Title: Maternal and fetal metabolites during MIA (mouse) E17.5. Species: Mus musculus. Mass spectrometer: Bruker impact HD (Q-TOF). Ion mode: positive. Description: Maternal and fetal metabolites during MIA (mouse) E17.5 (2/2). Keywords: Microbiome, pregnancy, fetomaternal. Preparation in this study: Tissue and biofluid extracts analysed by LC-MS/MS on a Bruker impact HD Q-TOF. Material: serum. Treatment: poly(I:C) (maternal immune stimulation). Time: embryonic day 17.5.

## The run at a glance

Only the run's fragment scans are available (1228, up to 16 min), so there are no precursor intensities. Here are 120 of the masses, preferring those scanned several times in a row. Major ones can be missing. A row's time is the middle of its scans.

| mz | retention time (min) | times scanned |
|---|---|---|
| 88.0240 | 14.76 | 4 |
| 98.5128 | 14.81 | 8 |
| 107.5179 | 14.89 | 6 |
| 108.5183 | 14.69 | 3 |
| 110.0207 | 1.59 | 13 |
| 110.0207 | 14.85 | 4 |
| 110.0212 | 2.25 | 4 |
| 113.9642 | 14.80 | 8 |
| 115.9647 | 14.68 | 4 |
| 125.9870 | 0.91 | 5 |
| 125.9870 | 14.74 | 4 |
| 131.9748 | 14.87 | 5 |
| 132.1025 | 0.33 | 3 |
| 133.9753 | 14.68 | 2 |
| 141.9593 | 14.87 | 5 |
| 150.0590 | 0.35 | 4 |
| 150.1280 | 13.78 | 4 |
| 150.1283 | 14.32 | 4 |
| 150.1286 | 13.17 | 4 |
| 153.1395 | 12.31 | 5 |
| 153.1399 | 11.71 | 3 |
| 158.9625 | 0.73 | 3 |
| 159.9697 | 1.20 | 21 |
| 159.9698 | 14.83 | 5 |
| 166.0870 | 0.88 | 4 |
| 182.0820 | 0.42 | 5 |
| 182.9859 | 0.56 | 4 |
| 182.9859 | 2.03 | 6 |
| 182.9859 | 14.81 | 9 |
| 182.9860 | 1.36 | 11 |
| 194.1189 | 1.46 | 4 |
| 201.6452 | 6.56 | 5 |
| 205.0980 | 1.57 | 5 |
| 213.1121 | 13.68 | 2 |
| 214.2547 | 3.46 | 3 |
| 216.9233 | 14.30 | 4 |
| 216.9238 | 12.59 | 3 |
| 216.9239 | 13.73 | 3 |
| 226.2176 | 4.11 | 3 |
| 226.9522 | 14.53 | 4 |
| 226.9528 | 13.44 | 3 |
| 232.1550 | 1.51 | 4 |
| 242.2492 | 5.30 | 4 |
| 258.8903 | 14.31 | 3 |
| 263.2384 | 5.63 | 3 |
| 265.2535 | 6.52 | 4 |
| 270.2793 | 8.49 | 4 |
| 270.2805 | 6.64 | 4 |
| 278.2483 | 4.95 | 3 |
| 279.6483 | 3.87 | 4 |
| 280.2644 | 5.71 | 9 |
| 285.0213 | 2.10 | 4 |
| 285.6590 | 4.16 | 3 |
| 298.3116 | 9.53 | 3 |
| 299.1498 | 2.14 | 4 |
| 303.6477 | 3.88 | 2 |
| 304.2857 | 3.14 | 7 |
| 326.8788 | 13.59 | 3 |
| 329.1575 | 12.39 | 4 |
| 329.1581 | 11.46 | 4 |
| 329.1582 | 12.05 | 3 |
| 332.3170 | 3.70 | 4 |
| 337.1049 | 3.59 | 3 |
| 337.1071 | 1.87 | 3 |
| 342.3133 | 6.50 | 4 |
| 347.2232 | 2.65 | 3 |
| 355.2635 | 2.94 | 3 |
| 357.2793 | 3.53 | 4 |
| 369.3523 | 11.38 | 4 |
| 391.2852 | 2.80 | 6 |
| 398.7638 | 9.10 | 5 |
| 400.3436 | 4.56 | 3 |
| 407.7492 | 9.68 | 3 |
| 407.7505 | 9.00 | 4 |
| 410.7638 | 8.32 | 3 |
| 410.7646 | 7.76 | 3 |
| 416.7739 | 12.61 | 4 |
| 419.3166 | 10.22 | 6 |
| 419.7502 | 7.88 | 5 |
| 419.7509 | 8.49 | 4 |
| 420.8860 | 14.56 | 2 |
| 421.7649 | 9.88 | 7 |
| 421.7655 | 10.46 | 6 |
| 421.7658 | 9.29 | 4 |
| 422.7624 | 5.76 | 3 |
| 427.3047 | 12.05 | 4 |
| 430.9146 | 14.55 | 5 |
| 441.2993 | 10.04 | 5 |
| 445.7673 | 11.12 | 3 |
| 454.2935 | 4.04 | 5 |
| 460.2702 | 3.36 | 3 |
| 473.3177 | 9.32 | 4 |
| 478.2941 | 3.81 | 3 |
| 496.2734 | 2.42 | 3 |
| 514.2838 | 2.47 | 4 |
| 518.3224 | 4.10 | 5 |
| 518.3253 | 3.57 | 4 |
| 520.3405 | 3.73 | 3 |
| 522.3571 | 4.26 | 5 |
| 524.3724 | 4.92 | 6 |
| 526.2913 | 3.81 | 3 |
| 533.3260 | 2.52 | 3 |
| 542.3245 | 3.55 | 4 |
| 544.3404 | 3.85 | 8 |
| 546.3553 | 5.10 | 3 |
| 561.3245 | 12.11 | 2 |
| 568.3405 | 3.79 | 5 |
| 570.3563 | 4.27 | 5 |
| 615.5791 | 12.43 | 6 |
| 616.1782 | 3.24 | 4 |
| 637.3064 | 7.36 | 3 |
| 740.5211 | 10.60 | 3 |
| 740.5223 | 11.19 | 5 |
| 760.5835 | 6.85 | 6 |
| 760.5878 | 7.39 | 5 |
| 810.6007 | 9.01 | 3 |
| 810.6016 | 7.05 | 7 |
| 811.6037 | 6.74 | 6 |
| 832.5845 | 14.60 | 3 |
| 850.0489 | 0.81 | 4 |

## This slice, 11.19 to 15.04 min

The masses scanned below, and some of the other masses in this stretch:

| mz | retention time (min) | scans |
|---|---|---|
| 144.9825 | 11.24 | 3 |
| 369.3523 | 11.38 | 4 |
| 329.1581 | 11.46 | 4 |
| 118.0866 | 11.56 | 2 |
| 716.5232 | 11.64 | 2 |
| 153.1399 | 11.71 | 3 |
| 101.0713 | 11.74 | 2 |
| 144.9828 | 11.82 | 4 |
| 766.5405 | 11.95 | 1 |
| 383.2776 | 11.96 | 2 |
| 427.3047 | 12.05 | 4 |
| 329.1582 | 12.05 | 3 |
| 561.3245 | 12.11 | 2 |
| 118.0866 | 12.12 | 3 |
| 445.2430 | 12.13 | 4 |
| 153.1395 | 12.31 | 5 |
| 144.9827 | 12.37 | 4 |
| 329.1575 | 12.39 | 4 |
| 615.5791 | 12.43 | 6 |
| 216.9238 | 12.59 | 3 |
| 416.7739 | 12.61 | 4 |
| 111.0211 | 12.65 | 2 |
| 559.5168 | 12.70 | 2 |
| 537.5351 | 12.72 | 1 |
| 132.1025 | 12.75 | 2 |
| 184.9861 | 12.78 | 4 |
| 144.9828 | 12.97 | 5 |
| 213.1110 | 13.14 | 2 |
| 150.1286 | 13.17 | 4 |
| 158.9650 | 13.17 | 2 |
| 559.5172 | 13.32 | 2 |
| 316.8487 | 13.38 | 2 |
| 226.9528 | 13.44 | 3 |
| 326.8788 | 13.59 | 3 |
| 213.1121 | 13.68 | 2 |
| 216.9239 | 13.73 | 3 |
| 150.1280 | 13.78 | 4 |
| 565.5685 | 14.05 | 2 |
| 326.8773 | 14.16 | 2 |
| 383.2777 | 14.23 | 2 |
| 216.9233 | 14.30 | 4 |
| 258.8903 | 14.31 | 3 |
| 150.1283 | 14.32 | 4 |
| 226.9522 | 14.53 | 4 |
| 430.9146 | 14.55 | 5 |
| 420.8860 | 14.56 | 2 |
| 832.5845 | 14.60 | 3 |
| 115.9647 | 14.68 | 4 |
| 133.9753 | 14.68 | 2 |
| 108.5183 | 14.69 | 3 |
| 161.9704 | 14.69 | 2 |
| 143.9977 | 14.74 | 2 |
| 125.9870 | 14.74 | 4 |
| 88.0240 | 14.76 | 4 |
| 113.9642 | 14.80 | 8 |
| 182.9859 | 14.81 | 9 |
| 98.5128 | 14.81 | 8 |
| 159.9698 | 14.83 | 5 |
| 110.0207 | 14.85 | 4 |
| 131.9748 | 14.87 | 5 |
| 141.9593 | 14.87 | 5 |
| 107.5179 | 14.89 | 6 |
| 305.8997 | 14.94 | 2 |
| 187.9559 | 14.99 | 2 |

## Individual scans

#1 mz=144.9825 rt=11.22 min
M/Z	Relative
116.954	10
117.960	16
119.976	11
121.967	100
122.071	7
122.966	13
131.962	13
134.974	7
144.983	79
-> Best ion formula, uncertain: C5H2N2NaS+. This scan alone may not settle the call. Much of the strong signal is not assigned to this ion.

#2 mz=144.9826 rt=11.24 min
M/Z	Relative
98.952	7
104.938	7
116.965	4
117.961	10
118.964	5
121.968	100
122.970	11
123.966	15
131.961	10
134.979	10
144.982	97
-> Likely inorganic or metal-containing ion. Confidence 0.80.

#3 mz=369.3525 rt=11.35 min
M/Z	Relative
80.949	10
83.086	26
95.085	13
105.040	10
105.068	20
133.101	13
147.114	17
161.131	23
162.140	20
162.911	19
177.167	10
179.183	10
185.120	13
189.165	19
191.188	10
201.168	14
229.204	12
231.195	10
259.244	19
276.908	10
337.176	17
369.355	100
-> Unknown.

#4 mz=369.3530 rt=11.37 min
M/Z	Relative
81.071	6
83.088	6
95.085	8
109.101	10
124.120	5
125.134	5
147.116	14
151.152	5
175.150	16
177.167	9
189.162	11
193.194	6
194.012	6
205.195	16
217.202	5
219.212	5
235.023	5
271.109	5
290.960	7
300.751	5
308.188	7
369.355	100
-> Best ion formula, uncertain: C27H45+.

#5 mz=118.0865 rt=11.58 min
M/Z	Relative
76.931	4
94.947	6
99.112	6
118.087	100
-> The ion is C5H12NO2+.

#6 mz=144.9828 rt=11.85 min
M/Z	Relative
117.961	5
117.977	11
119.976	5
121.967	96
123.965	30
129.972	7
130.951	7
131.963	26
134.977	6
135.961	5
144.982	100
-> Likely inorganic or metal-containing ion. Confidence 0.80.

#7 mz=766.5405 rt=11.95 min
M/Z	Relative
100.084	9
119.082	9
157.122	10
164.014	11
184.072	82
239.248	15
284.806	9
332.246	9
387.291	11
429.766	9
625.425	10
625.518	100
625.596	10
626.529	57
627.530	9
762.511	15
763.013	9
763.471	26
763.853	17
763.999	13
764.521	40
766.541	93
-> The ion is C43H77NO8P+. Confidence 0.96. Likely class: Glycerophospholipids.
Peaks: 157.122: C9H17O2+; 184.072: C5H15NO4P+; 387.291: C25H39O3+; 625.425: C35H62O7P+; 625.518: C41H69O4+; 626.529: C37H73NO4P+; 766.541: C43H77NO8P+ precursor

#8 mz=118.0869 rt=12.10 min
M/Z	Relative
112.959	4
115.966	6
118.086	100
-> Best ion formula, uncertain: C5H12NO2+. This scan alone may not settle the call.

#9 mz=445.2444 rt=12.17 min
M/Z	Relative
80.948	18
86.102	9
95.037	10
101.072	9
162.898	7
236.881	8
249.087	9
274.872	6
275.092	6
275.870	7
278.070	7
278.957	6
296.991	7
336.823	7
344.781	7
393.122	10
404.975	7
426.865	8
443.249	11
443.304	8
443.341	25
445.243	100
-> Unknown.

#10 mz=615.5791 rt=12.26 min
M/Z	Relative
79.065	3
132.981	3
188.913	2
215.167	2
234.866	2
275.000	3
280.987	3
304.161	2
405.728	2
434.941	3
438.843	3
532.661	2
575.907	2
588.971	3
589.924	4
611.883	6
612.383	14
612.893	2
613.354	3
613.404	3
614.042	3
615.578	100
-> The ion is C38H76N2NaO2+. This ion alone may not settle the call.

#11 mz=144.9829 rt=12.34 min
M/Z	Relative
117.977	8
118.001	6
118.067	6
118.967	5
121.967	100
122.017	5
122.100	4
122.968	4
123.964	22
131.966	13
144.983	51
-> Likely inorganic or metal-containing ion. Confidence 0.80.

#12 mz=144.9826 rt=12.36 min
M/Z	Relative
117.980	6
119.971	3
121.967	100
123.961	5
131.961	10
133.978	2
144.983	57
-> Likely inorganic or metal-containing ion. Confidence 0.80.

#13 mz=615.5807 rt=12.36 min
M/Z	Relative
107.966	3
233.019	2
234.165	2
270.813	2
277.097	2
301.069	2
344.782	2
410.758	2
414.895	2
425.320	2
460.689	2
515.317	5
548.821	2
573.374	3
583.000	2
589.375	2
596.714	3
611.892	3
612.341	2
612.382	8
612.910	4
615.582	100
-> Best ion formula, uncertain: C38H76N2NaO2+. This ion alone may not settle the call.

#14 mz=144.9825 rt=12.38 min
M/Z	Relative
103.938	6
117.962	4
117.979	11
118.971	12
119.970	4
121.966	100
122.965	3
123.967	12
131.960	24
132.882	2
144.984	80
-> Likely inorganic or metal-containing ion. Confidence 0.80.

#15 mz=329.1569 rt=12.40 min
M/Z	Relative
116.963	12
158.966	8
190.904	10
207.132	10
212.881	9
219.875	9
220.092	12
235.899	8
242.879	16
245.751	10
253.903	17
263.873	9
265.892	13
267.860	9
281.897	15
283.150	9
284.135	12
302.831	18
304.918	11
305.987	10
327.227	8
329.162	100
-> Precursor loses CH3NO to 284.135, CH2O2 to 283.150.

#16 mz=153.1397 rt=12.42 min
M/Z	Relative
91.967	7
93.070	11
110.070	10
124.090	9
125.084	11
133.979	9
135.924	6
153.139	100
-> Best ion formula, uncertain: C9H17N2+. This scan alone may not settle the call.

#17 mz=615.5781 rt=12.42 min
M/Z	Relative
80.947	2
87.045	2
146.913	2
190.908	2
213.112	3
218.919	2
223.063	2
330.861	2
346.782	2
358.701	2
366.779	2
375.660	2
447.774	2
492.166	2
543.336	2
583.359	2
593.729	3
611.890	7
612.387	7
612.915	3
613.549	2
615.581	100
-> Best ion formula, uncertain: C38H76N2NaO2+. This ion alone may not settle the call.

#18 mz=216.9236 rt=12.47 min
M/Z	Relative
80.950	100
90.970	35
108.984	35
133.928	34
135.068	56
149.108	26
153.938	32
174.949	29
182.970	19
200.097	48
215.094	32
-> Likely inorganic or metal-containing ion. This scan alone may not settle the call. Confidence 0.78.

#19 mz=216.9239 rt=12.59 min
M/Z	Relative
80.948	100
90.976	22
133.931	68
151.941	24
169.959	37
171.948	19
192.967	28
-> Likely inorganic or metal-containing ion. Confidence 0.80.

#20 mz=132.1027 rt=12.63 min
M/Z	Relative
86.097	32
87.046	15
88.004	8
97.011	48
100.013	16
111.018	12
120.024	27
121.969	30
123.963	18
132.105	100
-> Precursor loses C2H7N to 87.046, CH2O2 to 86.097.

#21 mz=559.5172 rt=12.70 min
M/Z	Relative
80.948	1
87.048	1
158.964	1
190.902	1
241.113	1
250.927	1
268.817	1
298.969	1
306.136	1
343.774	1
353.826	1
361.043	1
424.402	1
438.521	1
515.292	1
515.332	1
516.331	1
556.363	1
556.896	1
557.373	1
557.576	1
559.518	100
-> The ion is C34H68N2NaO2+. This ion alone may not settle the call.

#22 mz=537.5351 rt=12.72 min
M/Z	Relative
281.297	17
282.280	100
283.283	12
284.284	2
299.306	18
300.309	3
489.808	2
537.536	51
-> Tentatively N-[2-(hexadecanoylamino)ethyl]hexadecanamide, CCCCCCCCCCCCCCCC(=O)NCCNC(=O)CCCCCCCCCCCCCCC or a related isomer (C34H68N2O2, [M+H]+). Confidence 0.51. Likely class: Fatty Acyls.
Structure candidates for C34H68N2O2 [M+H]+, most likely first: N-[2-(hexadecanoylamino)ethyl]hexadecanamide, CCCCCCCCCCCCCCCC(=O)NCCNC(=O)CCCCCCCCCCCCCCC: 0.39; not listed: 0.61
Peaks: 281.297: C18H37N2+; 282.280: C18H36NO+; 299.306: C18H39N2O+; 537.536: C34H69N2O2+ precursor

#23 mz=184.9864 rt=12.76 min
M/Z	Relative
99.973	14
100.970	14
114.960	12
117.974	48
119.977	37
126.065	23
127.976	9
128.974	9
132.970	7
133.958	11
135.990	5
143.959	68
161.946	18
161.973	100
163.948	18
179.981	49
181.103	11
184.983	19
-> Likely inorganic or metal-containing ion. This scan alone may not settle the call. Confidence 0.78.

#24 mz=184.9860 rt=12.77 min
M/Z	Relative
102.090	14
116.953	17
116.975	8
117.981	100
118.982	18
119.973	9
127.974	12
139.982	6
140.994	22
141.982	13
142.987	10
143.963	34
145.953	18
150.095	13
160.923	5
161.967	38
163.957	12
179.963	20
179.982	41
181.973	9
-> Likely inorganic or metal-containing ion. Confidence 0.80.

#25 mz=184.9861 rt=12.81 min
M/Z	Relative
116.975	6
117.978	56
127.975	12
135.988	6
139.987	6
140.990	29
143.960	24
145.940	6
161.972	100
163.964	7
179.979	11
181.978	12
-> Likely inorganic or metal-containing ion. Confidence 0.80.

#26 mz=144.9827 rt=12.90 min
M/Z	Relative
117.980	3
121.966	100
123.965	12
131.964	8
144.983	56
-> Likely inorganic or metal-containing ion. Confidence 0.80.

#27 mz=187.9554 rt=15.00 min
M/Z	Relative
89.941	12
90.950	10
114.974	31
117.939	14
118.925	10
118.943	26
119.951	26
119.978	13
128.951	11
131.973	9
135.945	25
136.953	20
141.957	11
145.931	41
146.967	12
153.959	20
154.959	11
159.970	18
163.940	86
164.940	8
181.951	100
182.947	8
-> Likely inorganic or metal-containing ion. Confidence 0.80.

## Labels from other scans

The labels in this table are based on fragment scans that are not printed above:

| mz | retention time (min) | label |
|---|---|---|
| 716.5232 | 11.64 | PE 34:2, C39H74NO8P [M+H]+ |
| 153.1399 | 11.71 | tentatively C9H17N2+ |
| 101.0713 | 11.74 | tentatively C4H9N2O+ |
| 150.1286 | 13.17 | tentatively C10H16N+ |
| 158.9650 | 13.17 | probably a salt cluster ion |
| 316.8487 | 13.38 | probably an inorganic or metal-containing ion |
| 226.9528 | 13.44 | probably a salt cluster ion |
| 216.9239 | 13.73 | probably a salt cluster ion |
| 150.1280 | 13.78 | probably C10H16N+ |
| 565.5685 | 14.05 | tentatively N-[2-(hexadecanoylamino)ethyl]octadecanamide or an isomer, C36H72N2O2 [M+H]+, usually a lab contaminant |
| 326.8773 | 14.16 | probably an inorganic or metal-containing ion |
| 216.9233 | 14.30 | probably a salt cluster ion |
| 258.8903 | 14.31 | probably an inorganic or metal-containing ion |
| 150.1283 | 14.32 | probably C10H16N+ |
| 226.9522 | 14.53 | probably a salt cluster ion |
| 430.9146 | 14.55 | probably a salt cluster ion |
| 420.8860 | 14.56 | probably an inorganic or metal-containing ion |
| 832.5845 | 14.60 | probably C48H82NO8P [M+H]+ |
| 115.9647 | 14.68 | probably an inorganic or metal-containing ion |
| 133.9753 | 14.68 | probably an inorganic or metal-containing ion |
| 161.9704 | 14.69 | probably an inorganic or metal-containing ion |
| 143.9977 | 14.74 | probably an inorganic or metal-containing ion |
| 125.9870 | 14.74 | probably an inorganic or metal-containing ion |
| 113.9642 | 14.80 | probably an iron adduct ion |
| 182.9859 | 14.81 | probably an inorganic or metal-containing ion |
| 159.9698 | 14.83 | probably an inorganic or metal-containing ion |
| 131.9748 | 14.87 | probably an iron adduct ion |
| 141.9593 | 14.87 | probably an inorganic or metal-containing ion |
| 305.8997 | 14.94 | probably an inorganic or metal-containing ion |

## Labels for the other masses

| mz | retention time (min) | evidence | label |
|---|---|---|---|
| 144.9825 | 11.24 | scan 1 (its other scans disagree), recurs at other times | tentatively C5H2N2NaS+ (the spectrum may be mixed) (perhaps background, or a peak's tail) |
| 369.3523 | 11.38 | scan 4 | tentatively C27H45+ |
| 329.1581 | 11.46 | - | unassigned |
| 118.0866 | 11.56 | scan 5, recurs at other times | probably C5H12NO2+ (perhaps background, or a peak's tail) |
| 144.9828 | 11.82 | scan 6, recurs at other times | probably an inorganic or metal-containing ion (perhaps background, or a peak's tail) |
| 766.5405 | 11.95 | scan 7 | C43H77NO8P+ |
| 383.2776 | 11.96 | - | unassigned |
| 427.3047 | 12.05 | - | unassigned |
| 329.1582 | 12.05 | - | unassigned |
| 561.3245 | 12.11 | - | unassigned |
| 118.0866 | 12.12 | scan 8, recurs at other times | tentatively C5H12NO2+ (perhaps background, or a peak's tail) |
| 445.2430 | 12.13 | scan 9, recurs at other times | unassigned (perhaps background, or a peak's tail) |
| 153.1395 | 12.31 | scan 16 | tentatively C9H17N2+ |
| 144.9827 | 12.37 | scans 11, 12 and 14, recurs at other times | probably an inorganic or metal-containing ion (perhaps background, or a peak's tail) |
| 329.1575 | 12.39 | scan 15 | unassigned |
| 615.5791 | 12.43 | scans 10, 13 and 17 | probably C38H76N2NaO2+ |
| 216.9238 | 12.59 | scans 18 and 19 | probably an inorganic or metal-containing ion |
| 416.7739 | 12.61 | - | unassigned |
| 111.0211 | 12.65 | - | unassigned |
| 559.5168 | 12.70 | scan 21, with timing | probably [M+Na]+ of the molecule that gives 537.5351 (tentatively N-[2-(hexadecanoylamino)ethyl]hexadecanamide or an isomer), usually a lab contaminant |
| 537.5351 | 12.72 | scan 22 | tentatively N-[2-(hexadecanoylamino)ethyl]hexadecanamide or an isomer, C34H68N2O2 [M+H]+, usually a lab contaminant |
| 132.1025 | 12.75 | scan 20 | unassigned |
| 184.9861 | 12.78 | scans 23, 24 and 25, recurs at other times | probably an inorganic or metal-containing ion (perhaps background, or a peak's tail) |
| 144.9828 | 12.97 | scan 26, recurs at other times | probably an inorganic or metal-containing ion (perhaps background, or a peak's tail) |
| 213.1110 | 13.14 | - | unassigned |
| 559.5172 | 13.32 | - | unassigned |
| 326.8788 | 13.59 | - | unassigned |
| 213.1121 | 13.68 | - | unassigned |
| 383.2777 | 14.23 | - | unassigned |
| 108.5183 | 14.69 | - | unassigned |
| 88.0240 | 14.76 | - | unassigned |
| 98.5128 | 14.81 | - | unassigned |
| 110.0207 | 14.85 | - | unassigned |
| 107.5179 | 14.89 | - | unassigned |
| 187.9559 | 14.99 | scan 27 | probably an inorganic or metal-containing ion |

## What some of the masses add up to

- At 12.72 min, 2 masses probably come from one molecule, tentatively N-[2-(hexadecanoylamino)ethyl]hexadecanamide or an isomer (C34H68N2O2), usually a lab contaminant: 537.5351 [M+H]+ and 559.5168 [M+Na]+.